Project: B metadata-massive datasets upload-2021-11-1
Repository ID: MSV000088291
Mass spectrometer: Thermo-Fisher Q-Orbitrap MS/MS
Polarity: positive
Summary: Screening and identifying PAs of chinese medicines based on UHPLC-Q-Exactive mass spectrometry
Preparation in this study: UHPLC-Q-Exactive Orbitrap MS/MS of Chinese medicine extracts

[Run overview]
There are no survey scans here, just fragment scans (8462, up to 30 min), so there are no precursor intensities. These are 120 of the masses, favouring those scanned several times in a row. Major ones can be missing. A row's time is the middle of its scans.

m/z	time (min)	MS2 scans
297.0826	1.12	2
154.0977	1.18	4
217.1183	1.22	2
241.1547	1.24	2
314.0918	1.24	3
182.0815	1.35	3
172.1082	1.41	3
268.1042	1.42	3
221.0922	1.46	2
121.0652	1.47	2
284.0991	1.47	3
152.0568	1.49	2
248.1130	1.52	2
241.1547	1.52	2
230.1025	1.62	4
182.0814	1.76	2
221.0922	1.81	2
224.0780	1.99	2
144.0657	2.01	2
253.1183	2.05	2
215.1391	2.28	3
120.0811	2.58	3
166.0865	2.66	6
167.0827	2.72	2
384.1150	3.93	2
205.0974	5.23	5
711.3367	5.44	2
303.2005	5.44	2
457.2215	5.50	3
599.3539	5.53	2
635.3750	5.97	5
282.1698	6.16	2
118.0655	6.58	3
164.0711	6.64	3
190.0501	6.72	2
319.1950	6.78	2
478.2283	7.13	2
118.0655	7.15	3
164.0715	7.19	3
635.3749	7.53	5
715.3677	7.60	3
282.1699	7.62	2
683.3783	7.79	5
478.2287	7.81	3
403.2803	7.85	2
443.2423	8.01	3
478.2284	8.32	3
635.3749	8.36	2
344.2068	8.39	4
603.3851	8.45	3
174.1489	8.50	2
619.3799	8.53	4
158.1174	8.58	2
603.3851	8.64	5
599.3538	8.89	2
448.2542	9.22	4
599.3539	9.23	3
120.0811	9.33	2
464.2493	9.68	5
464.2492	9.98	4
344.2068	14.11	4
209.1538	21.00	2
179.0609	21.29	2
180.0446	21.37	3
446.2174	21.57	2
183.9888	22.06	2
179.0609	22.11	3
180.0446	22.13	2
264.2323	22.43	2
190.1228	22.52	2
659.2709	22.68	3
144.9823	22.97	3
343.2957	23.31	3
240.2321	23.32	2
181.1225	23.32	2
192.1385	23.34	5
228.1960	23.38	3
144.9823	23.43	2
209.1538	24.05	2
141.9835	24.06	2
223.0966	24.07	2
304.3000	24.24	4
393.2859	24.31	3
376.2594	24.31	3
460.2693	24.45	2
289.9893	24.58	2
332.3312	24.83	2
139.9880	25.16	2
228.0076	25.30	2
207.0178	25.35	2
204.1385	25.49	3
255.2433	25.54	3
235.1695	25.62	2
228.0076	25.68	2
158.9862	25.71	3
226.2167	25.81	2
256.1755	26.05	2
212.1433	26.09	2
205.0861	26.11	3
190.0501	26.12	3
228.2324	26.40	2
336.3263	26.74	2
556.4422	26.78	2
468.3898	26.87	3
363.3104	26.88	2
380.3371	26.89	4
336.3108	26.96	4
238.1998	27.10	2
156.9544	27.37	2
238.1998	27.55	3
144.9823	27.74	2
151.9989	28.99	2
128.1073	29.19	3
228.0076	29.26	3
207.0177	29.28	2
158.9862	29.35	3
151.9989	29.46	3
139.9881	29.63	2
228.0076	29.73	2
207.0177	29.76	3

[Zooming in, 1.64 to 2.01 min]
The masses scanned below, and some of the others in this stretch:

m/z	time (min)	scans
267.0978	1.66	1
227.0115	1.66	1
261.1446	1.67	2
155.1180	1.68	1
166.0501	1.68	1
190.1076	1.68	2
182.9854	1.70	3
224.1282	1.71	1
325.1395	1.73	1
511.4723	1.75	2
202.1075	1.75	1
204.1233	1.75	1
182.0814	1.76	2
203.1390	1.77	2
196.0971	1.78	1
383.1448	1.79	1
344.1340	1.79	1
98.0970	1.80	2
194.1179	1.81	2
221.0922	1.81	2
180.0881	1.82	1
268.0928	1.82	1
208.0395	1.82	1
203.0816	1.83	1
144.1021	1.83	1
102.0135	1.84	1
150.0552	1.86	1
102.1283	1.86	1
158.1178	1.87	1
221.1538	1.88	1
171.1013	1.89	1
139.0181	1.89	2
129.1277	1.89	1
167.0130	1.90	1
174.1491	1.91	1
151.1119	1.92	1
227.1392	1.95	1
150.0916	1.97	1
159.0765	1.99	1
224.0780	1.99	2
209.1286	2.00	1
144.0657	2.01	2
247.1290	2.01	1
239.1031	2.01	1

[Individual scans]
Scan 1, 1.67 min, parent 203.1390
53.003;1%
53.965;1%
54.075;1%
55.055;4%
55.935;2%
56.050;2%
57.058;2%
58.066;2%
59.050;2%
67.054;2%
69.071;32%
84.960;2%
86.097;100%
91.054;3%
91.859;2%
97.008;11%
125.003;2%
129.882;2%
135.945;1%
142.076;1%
C9H19N2O3+; most likely C9H18N2O3 as [M+H]+. No structure assigned. (p = 0.91). Class: Carboxylic acids and derivatives.
Peak assignments:
- 69.071 C5H9+
- 86.097 C5H12N+
Possible structures for C9H18N2O3 [M+H]+ (probability):
- Leu-ala, CC(C)CC(N)C(=O)NC(C)C(=O)O (8%)
- Ala-Ile, CCC(C)C(NC(=O)C(C)N)C(=O)O (5%)
- H-ile-ala-oh, CCC(C)C(N)C(=O)NC(C)C(=O)O (3%)
- none of these (84%)

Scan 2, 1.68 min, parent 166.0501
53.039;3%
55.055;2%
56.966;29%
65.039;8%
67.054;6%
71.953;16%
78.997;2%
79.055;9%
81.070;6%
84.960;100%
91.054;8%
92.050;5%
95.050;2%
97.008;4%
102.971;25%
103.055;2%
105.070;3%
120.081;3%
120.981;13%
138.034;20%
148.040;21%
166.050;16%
Ion formula probably C8H8NO3+. Some main peaks are unassigned, so the spectrum may be mixed.

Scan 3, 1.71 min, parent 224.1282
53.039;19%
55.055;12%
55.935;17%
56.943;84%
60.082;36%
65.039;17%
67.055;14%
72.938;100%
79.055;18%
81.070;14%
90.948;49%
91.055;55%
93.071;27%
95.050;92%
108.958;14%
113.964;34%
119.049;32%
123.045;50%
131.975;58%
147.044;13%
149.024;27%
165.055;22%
Composition C12H18NO3+; not identified further. (p = 0.97).
Peak assignments:
- 53.039 C4H5+
- 55.055 C4H7+
- 60.082 C3H10N+
- 65.039 C5H5+
- 67.055 C5H7+
- 79.055 C6H7+
- 81.070 C6H9+
- 91.055 C7H7+
- 93.071 C7H9+
- 95.050 C6H7O+
- 119.049 C8H7O+
- 123.045 C7H7O2+
- 147.044 C9H7O2+
- 165.055 C9H9O3+ (loss of C3H9N)

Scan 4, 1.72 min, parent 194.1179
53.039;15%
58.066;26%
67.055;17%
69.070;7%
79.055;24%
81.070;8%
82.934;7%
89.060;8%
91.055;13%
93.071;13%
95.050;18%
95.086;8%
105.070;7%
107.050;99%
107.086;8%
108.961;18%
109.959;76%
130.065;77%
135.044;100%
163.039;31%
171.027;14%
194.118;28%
Composition C11H16NO2+; not identified further. (p = 0.98).
Peak assignments:
- 53.039 C4H5+
- 67.055 C5H7+
- 69.070 C5H9+
- 79.055 C6H7+
- 81.070 C6H9+
- 91.055 C7H7+
- 93.071 C7H9+
- 95.050 C6H7O+ (loss of C5H9NO)
- 95.086 C7H11+ (loss of C4H5NO2)
- 105.070 C8H9+ (loss of C3H7NO2)
- 107.050 C7H7O+ (loss of C4H9NO)
- 107.086 C8H11+ (loss of C3H5NO2)
- 135.044 C8H7O2+ (loss of C3H9N)
- 194.118 C11H16NO2+ (precursor)

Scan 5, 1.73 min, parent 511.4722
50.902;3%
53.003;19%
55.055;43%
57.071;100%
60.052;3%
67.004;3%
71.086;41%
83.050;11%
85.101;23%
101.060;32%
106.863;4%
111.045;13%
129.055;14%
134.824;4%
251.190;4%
Composition C32H63O4+; not identified further. (p = 0.98).
Peak assignments:
- 53.003 C3HO+
- 55.055 C4H7+
- 57.071 C4H9+
- 71.086 C5H11+
- 83.050 C5H7O+
- 85.101 C6H13+
- 101.060 C5H9O2+
- 111.045 C6H7O2+
- 129.055 C6H9O3+

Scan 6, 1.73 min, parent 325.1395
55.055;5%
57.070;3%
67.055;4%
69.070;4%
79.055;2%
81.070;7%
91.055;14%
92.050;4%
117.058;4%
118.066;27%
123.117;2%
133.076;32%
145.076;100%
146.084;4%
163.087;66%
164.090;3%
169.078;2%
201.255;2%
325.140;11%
C15H21N2O6+; most likely C15H20N2O6 as [M+H]+. No structure assigned. (p = 0.96).
Peak assignments:
- 55.055 C4H7+
- 67.055 C5H7+
- 69.070 C5H9+
- 81.070 C6H9+
- 91.055 C7H7+
- 92.050 C6H6N+
- 118.066 C8H8N+
- 133.076 C8H9N2+
- 145.076 C9H9N2+
- 163.087 C9H11N2O+
- 325.140 C15H21N2O6+ (precursor)
Possible structures for C15H20N2O6 [M+H]+ (probability):
- Cc1ccc2nc(COC3OC(CO)C(O)C(O)C3O)[nH]c2c1 (in silico) (14%)
- none of these (86%)

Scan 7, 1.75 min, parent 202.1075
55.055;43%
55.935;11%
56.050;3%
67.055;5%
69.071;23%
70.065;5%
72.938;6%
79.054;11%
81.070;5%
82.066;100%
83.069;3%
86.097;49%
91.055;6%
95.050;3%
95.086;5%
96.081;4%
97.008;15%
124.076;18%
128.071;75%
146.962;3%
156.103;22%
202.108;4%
Composition C9H16NO4+; not identified further. (p = 0.99).
Peak assignments:
- 55.055 C4H7+
- 67.055 C5H7+
- 69.071 C5H9+
- 70.065 C4H8N+
- 79.054 C6H7+
- 81.070 C6H9+
- 82.066 C5H8N+
- 86.097 C5H12N+
- 91.055 C7H7+
- 95.086 C7H11+
- 124.076 C7H10NO+ (loss of C2H6O3)
- 128.071 C6H10NO2+ (loss of C3H6O2)
- 156.103 C8H14NO2+ (loss of CH2O2)
- 202.108 C9H16NO4+ (precursor)

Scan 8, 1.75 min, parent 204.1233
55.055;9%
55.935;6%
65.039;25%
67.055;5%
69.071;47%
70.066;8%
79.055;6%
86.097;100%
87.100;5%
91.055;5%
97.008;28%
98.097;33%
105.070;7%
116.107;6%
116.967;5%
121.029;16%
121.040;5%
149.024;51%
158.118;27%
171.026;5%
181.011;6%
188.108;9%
Composition C9H18NO4+; not identified further. (p = 1.00). Class: Carboxylic acids and derivatives.
Peak assignments:
- 55.055 C4H7+
- 65.039 C5H5+
- 67.055 C5H7+
- 69.071 C5H9+
- 70.066 C4H8N+
- 79.055 C6H7+
- 86.097 C5H12N+
- 91.055 C7H7+
- 98.097 C6H12N+
- 105.070 C8H9+
- 116.107 C6H14NO+ (loss of C3H4O3)
- 158.118 C8H16NO2+ (loss of CH2O2)

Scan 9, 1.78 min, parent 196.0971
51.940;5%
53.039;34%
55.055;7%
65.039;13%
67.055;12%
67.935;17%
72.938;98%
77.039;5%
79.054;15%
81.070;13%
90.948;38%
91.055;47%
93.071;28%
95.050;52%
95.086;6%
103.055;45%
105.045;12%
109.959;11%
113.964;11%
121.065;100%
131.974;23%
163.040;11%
Composition C10H14NO3+; not identified further. (p = 1.00).
Peak assignments:
- 53.039 C4H5+
- 55.055 C4H7+
- 65.039 C5H5+
- 67.055 C5H7+
- 77.039 C6H5+
- 79.054 C6H7+
- 81.070 C6H9+
- 91.055 C7H7+
- 93.071 C7H9+
- 95.050 C6H7O+
- 95.086 C7H11+
- 103.055 C8H7+ (loss of C2H7NO3)
- 121.065 C8H9O+ (loss of C2H5NO2)

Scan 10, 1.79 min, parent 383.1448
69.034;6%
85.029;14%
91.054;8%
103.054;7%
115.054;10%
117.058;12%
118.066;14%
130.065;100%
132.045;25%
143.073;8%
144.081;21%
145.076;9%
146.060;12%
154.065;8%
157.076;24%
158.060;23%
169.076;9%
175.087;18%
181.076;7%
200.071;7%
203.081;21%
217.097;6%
C17H23N2O8+; most likely C17H22N2O8 as [M+H]+. No structure assigned. (p = 0.93).
Peak assignments:
- 69.034 C4H5O+
- 85.029 C4H5O2+
- 91.054 C7H7+
- 103.054 C8H7+
- 115.054 C9H7+
- 117.058 C8H7N+•
- 118.066 C8H8N+
- 130.065 C9H8N+
- 132.045 C8H6NO+
- 144.081 C10H10N+
- 145.076 C9H9N2+
- 146.060 C9H8NO+
- 154.065 C11H8N+
- 157.076 C10H9N2+
- 158.060 C10H8NO+
- 169.076 C11H9N2+
- 175.087 C10H11N2O+
- 181.076 C12H9N2+
- 200.071 C12H10NO2+
- 203.081 C11H11N2O2+
- 217.097 C12H13N2O2+
Possible structures for C17H22N2O8 [M+H]+ (probability):
- NC(C(=O)O)C(O)c1cn(C2OC(CO)C(O)C(O)C2O)c2ccccc12 (in silico) (7%)
- O=C(O)C(Cc1c[nH]c2ccccc12)NC(=O)C(O)C(O)C(O)C(O)CO (4%)
- NC(Cc1c(C2(O)OC(CO)C(O)C(O)C2O)[nH]c2ccccc12)C(=O)O (3%)
- none of these (86%)

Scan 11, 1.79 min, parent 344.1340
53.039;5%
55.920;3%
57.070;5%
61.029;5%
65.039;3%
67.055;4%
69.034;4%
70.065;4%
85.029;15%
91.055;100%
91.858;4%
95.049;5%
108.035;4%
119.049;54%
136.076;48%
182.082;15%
Composition C15H22NO8+; not identified further. (p = 1.00).
Peak assignments:
- 53.039 C4H5+
- 57.070 C4H9+
- 61.029 C2H5O2+
- 69.034 C4H5O+
- 85.029 C4H5O2+
- 91.055 C7H7+
- 95.049 C6H7O+
- 119.049 C8H7O+
- 182.082 C9H12NO3+

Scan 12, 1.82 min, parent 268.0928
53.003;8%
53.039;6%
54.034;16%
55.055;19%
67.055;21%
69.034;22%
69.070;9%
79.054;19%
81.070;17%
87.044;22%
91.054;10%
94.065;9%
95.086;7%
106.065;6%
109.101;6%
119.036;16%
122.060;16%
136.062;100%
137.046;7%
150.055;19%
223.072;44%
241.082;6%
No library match. Formula: undetermined. Losses from the precursor: CH3NO to 223.072. Small ions: 137.046 C5H5N4O+, 136.062 C5H6N5+, 122.060 C7H8NO+, 119.036 C5H3N4+, 109.101 C8H13+, 106.065 C7H8N+, 94.065 C6H8N+, 91.054 C7H7+, 87.044 C4H7O2+, 81.070 C6H9+, 79.054 C6H7+, 69.070 C5H9+, 69.034 C4H5O+, 67.055 C5H7+, 55.055 C4H7+, 54.034 C3H4N+, 53.039 C4H5+. Commonly read as 136.062 (protonated adenine), though other structures fit.

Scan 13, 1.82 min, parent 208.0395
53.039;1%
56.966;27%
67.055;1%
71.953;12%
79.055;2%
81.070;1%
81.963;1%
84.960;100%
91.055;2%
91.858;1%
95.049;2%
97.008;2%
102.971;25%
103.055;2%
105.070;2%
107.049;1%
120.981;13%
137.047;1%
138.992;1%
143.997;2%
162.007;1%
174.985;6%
Reads as inorganic or metal-containing ion. (p = 0.80)

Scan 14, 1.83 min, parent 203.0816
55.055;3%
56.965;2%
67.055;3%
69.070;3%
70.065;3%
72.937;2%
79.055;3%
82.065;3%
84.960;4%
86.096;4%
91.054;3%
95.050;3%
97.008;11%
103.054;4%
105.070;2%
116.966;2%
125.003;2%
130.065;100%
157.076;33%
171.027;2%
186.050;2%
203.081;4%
Composition C11H11N2O2+; not identified further. (p = 1.00).
Peak assignments:
- 130.065 C9H8N+ (loss of C2H3NO2)
- 157.076 C10H9N2+ (loss of CH2O2)
- 203.081 C11H11N2O2+ (precursor)

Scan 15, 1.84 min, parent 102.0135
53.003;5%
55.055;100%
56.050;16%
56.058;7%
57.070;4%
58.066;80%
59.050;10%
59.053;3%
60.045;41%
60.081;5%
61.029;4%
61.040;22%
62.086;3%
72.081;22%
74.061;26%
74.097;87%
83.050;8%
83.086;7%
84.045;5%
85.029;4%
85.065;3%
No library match. Formula: undetermined.

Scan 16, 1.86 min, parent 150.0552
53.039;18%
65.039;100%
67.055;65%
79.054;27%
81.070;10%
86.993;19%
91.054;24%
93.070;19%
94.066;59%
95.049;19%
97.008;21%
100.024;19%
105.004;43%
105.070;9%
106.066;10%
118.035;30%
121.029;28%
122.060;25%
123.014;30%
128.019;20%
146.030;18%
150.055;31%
Composition C8H8NO2+; not identified further. (p = 1.00).
Peak assignments:
- 53.039 C4H5+ (loss of C4H3NO2)
- 65.039 C5H5+ (loss of C3H3NO2)
- 67.055 C5H7+ (loss of C3HNO2)
- 79.054 C6H7+ (loss of C2HNO2)
- 91.054 C7H7+ (loss of CHNO2)
- 94.066 C6H8N+ (loss of C2O2)
- 95.049 C6H7O+ (loss of C2HNO)
- 106.066 C7H8N+ (loss of CO2)
- 121.029 C7H5O2+ (loss of CH3N)
- 122.060 C7H8NO+ (loss of CO)
- 150.055 C8H8NO2+ (precursor)

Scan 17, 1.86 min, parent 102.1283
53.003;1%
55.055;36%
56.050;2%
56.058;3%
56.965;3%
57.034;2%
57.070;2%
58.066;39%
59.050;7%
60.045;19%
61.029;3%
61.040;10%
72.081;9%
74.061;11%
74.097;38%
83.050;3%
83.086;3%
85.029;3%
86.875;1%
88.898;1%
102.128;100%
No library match. Formula: undetermined. Losses from the precursor: C2H4 to 74.097. Small ions: 72.081 C4H10N+.

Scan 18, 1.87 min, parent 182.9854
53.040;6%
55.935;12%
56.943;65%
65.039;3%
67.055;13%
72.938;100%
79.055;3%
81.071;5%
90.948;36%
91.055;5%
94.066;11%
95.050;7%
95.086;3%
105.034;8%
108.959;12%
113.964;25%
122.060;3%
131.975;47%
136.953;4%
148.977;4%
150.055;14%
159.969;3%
Reads as inorganic or metal-containing ion. (p = 0.80)

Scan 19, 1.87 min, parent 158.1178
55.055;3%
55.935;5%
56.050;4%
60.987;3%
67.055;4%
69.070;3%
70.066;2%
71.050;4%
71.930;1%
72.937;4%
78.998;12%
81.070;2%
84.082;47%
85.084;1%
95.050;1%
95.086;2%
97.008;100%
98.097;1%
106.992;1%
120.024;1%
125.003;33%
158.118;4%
Ion formula probably C8H16NO2+. Some main peaks are unassigned, so the spectrum may be mixed.

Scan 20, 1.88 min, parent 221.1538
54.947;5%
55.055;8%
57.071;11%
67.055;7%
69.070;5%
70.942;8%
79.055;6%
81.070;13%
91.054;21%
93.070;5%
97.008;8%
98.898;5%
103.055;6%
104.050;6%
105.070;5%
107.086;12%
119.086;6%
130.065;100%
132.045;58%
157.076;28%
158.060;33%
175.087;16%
Ion formula probably C14H21O2+. Some main peaks are unassigned, so the spectrum may be mixed.

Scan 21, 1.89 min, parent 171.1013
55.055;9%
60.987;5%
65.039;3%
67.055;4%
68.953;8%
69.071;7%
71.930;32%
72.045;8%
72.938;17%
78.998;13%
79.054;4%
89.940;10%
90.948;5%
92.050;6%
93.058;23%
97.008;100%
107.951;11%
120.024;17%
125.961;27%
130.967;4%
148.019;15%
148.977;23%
Ion formula probably C9H15O3+. This spectrum alone may not be enough to confirm it. Some main peaks are unassigned, so the spectrum may be mixed.

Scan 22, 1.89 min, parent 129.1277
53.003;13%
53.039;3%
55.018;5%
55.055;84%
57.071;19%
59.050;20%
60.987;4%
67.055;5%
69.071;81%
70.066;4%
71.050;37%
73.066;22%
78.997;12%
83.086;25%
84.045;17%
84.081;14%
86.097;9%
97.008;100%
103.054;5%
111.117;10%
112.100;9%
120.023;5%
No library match. Formula: undetermined. Losses from the precursor: C2H6O to 83.086, C4H8 to 73.066. Small ions: 111.117 C8H15+, 86.097 C5H12N+, 84.081 C5H10N+.

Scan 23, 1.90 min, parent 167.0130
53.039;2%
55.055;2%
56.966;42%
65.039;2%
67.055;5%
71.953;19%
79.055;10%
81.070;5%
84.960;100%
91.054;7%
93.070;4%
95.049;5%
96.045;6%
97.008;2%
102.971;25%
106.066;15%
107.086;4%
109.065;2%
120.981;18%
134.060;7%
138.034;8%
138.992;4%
Reads as calcium adduct ion (CaC5H7N2O2+). (p = 0.75)

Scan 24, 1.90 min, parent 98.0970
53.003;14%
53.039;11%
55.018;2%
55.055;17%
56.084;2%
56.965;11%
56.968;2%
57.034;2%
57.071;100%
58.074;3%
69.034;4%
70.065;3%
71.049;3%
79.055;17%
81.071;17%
Composition C6H12N+; not identified further. (p = 0.91).
Peak assignments:
- 53.039 C4H5+ (loss of C2H7N)
- 55.055 C4H7+ (loss of C2H5N)
- 57.071 C4H9+ (loss of C2H3N)
- 81.071 C6H9+ (loss of NH3)

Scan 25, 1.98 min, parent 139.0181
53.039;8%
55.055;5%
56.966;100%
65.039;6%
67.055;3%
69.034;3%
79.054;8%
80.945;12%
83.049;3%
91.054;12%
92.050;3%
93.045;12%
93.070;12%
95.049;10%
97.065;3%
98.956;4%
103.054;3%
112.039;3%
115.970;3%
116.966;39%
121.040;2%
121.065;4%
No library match. Formula: undetermined.

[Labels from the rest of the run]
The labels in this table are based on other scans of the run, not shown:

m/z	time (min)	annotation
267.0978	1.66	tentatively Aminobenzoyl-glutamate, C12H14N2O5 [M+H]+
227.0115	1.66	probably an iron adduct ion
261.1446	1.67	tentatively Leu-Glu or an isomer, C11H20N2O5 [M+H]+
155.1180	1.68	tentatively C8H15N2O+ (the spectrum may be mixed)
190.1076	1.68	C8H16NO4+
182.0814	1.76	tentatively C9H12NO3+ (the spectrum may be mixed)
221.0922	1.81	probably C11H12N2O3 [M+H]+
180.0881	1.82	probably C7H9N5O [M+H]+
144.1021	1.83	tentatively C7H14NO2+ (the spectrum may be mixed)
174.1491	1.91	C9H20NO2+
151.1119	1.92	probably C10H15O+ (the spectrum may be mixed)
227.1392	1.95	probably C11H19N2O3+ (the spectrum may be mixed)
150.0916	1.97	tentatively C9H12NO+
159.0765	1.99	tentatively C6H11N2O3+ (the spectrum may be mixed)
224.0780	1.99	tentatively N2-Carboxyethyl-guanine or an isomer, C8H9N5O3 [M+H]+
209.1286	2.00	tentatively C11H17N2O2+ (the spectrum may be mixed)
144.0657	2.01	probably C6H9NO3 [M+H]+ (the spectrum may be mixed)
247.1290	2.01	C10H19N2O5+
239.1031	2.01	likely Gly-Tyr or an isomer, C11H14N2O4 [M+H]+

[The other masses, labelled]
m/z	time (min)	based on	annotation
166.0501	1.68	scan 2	tentatively C8H8NO3+ (the spectrum may be mixed)
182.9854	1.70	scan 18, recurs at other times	probably an inorganic or metal-containing ion (perhaps background, or a peak's tail)
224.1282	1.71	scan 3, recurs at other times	C12H18NO3+ (perhaps background, or a peak's tail)
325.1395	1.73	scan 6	probably C15H20N2O6 [M+H]+
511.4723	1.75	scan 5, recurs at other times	C32H63O4+ (perhaps background, or a peak's tail)
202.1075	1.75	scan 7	C9H16NO4+
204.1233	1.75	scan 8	C9H18NO4+
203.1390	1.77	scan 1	probably C9H18N2O3 [M+H]+
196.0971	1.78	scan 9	C10H14NO3+
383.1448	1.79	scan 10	probably C17H22N2O8 [M+H]+
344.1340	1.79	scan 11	C15H22NO8+
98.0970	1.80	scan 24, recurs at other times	C6H12N+ (perhaps background, or a peak's tail)
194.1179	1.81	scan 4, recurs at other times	C11H16NO2+ (perhaps background, or a peak's tail)
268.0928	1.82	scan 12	unlabelled
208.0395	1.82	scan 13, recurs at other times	probably an inorganic or metal-containing ion (perhaps background, or a peak's tail)
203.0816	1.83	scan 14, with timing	probably [M+H-H2O]+ of the molecule that gives 221.0922 (C11H12N2O3)
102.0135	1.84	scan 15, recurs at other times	unlabelled (perhaps background, or a peak's tail)
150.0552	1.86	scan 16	C8H8NO2+
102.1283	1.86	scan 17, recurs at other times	unlabelled (perhaps background, or a peak's tail)
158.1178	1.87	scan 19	tentatively C8H16NO2+ (the spectrum may be mixed)
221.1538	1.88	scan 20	tentatively C14H21O2+ (the spectrum may be mixed)
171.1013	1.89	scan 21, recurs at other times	tentatively C9H15O3+ (the spectrum may be mixed) (perhaps background, or a peak's tail)
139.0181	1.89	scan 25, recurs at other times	unlabelled (perhaps background, or a peak's tail)
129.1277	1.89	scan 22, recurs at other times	unlabelled (perhaps background, or a peak's tail)
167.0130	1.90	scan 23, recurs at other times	probably a calcium adduct ion (perhaps background, or a peak's tail)

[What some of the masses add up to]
- At 1.81 min, 2 masses probably come from one molecule, C11H12N2O3: 221.0922 [M+H]+ and 203.0816 [M+H-H2O]+.